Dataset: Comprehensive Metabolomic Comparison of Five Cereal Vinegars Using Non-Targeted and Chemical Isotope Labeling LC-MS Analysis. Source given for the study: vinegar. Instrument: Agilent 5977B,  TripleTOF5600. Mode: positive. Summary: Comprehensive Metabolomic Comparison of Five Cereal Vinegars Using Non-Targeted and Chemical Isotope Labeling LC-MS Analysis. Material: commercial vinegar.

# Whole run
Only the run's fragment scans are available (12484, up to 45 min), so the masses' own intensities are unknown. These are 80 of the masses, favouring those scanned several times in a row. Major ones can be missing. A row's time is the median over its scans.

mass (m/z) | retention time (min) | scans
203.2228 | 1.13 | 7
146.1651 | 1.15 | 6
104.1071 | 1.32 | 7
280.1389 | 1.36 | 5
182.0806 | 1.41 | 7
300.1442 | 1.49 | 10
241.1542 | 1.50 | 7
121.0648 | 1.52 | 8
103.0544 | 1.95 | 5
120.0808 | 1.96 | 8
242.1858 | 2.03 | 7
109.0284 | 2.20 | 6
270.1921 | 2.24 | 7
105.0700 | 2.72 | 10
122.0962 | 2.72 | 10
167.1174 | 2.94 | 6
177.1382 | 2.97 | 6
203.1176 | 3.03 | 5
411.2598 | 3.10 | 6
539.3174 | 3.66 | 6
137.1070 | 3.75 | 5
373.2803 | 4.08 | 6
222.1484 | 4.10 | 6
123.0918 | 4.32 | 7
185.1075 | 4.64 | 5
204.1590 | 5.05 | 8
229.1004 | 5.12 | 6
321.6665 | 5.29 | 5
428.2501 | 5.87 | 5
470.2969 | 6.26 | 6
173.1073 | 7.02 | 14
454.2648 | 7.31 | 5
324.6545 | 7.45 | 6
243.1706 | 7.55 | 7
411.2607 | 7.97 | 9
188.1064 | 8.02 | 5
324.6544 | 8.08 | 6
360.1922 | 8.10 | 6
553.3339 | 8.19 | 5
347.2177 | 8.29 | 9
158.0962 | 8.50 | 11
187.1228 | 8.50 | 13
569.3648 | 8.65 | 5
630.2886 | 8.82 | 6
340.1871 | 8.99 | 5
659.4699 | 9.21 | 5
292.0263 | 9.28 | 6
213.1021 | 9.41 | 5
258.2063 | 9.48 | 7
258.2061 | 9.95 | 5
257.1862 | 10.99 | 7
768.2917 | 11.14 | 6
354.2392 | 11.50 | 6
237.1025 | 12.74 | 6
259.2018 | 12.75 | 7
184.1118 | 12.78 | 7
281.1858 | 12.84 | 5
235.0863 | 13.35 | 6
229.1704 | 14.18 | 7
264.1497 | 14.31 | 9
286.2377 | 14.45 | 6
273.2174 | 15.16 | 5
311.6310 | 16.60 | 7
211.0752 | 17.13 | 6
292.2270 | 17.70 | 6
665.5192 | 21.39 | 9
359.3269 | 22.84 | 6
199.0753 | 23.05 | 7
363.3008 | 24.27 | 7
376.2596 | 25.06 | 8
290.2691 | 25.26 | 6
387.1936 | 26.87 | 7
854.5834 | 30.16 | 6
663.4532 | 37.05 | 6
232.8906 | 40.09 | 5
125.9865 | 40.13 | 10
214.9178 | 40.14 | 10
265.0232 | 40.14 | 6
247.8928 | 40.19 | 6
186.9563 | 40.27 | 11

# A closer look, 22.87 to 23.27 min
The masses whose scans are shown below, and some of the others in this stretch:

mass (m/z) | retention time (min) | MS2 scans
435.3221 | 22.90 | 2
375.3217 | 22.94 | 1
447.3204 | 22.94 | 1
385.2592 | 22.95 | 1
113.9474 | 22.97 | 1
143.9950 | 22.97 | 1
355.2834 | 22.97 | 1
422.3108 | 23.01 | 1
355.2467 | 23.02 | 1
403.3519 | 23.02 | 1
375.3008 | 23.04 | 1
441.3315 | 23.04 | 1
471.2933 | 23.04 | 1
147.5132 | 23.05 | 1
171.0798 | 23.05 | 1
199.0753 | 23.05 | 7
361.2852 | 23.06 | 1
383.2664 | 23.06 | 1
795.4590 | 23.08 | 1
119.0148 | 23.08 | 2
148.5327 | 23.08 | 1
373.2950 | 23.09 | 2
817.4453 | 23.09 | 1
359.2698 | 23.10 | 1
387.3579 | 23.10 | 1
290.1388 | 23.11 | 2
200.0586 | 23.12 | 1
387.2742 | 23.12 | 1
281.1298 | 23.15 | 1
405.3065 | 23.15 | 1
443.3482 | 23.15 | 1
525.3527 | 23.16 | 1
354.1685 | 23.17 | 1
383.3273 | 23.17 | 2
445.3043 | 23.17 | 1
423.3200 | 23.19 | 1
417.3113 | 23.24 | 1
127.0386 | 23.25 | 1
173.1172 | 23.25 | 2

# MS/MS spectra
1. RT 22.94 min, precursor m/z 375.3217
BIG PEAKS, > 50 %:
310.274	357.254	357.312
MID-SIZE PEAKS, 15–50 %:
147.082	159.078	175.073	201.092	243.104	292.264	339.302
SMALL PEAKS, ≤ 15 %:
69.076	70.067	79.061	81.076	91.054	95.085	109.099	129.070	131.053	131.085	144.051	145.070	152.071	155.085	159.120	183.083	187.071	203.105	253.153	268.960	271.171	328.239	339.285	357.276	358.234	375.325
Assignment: Mass differences fit H2O to 357.312, 2 H2O to 339.302. Fragments with one fitting formula: 152.071 C8H10NO2+, 131.085 C10H11+, 129.070 C10H9+, 95.085 C7H11+, 91.054 C7H7+. Formula: undetermined. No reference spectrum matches.

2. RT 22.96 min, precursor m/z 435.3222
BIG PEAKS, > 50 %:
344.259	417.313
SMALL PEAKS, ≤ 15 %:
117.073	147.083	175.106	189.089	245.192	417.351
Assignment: Mass differences fit H2O to 417.313, C3H9NO2 to 344.259. Formula: undetermined. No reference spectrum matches.

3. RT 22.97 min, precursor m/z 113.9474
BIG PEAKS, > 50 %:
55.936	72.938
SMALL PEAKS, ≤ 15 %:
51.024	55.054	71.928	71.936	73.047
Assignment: Reads as inorganic or metal-containing ion.

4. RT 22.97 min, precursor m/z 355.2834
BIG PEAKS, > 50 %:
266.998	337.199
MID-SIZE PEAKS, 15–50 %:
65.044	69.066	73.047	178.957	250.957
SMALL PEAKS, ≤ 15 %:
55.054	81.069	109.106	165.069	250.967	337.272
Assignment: Peaks explained: 337.272 C21H37O3+, 55.054 C4H7+. Best ion formula, uncertain: C21H39O4+.

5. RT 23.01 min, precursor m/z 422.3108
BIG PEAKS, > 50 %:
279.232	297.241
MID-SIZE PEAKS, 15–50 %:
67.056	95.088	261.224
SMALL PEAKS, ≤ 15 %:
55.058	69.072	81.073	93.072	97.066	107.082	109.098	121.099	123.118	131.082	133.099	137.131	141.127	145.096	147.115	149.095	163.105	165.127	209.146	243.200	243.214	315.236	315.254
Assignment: Fragments with one fitting formula: 123.118 C9H15+, 97.066 C6H9O+. Formula: undetermined. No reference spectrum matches.

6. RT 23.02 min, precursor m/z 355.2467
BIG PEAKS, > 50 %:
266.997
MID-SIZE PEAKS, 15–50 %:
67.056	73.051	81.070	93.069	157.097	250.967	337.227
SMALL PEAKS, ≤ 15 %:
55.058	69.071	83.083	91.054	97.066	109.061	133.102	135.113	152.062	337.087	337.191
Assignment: Fragments with one fitting formula: 133.102 C10H13+, 97.066 C6H9O+, 91.054 C7H7+, 81.070 C6H9+. Formula: undetermined. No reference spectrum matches.

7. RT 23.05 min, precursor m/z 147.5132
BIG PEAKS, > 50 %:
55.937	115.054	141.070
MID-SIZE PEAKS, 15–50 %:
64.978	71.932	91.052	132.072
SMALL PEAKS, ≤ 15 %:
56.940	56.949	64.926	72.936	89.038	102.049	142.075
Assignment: Formula: undetermined. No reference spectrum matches.

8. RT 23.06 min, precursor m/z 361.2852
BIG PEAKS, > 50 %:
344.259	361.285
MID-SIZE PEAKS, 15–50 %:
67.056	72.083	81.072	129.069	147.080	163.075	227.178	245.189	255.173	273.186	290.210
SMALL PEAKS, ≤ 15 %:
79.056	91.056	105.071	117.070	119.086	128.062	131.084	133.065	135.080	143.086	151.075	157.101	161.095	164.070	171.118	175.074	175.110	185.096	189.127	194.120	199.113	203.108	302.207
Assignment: Fragments: 344.259 C22H34NO2+, 290.210 C18H28NO2+, 273.186 C18H25O2+, 245.189 C17H25O+, 163.075 C10H11O2+, 147.080 C10H11O+. Composition C22H37N2O2+; not identified further.

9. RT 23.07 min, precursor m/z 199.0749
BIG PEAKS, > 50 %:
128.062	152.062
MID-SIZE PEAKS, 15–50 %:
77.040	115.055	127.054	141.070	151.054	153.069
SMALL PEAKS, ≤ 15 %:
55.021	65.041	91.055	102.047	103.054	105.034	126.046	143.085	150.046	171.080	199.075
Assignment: Fragments: 153.069 C12H9+, 151.054 C12H7+, 141.070 C11H9+, 127.054 C10H7+, 115.055 C9H7+, 91.055 C7H7+. Composition C13H11O2+; not identified further.

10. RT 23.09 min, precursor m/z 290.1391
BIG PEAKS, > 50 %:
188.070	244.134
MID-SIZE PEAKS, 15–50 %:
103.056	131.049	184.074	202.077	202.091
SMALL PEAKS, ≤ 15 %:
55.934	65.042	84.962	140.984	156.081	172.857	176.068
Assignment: Peaks explained: 244.134 C15H18NO2+, 188.070 C11H10NO2+, 156.081 C11H10N+, 131.049 C9H7O+. Likely formula C16H19NO4 ([M+H]+, ion C16H20NO4+).

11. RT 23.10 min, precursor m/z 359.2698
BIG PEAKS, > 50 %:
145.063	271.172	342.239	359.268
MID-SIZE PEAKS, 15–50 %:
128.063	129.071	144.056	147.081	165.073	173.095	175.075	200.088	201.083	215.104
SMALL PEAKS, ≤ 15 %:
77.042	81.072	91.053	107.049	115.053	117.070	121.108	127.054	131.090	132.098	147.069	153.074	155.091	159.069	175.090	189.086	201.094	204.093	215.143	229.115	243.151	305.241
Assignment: Fragments with one fitting formula: 129.071 C10H9+, 117.070 C9H9+. Formula: undetermined. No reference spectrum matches.

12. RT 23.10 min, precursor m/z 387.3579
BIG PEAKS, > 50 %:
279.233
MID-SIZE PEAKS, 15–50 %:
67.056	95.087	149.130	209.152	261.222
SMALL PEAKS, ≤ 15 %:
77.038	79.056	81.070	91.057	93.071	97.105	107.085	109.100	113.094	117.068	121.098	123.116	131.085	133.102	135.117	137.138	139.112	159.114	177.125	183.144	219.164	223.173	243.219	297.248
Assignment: Fragments with one fitting formula: 135.117 C10H15+, 131.085 C10H11+, 95.087 C7H11+, 93.071 C7H9+, 81.070 C6H9+. Formula: undetermined. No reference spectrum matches.

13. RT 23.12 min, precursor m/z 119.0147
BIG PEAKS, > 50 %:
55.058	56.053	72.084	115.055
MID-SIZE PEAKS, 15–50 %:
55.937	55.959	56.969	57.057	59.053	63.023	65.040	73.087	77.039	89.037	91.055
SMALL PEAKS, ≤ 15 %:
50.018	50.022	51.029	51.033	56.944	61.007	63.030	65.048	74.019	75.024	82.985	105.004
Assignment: Formula: undetermined. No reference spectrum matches.

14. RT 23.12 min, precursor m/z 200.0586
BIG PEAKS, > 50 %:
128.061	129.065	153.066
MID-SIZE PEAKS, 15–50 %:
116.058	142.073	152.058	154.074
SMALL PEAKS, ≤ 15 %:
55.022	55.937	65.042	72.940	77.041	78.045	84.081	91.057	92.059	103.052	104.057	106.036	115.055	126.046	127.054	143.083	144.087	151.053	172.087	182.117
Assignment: Fragments with one fitting formula: 84.081 C5H10N+. Formula: undetermined. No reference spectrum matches.

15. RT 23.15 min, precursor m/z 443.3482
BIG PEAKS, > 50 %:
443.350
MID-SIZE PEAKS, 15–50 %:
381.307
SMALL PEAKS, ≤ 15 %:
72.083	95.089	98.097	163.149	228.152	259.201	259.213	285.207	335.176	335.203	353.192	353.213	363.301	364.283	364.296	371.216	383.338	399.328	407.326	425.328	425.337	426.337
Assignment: Mass differences fit H2O to 425.337, 2 H2O to 407.326. Fragments with one fitting formula: 163.149 C12H19+, 98.097 C6H12N+. Formula: undetermined. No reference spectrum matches.

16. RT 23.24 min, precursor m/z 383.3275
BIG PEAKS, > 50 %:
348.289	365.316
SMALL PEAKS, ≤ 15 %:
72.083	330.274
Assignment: Assigned product ions: 365.316 C22H41N2O2+, 348.289 C22H38NO2+. Likely formula C22H42N2O3 ([M+H]+, ion C22H43N2O3+).

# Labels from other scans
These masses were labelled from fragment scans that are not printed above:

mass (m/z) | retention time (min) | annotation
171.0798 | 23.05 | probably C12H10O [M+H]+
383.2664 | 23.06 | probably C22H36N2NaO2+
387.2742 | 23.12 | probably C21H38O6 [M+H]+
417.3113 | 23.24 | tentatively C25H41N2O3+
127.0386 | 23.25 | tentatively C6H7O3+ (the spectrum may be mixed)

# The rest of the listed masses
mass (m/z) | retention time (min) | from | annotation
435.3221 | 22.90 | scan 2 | unlabelled
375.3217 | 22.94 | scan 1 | unlabelled
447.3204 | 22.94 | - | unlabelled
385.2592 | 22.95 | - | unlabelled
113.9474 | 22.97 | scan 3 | probably an inorganic or metal-containing ion
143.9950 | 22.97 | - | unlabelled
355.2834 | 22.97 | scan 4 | tentatively C21H39O4+
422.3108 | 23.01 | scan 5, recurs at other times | unlabelled (perhaps background, or a peak's tail)
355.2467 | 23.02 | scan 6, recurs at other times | unlabelled (perhaps background, or a peak's tail)
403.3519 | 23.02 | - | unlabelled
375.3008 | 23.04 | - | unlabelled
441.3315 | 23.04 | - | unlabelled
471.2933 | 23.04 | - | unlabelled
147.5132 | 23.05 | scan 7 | unlabelled
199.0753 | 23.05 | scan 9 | C13H11O2+
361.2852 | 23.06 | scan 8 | C22H37N2O2+
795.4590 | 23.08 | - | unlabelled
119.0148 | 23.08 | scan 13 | unlabelled
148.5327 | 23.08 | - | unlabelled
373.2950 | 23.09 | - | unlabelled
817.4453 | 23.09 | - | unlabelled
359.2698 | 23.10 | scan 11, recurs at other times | unlabelled (perhaps background, or a peak's tail)
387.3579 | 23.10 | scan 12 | unlabelled
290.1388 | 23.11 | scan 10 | probably C16H19NO4 [M+H]+
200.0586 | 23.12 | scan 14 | unlabelled
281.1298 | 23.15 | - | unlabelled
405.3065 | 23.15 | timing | probably [M+Na]+ of the molecule that gives 383.3273 (C22H42N2O3)
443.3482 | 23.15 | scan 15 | unlabelled
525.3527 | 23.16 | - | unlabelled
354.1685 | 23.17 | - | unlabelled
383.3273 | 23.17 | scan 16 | probably C22H42N2O3 [M+H]+
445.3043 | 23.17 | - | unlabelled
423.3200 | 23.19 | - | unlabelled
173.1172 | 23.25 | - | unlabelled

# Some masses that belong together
- At 23.17 min, 2 masses probably come from one molecule, C22H42N2O3: 383.3273 [M+H]+ and 405.3065 [M+Na]+.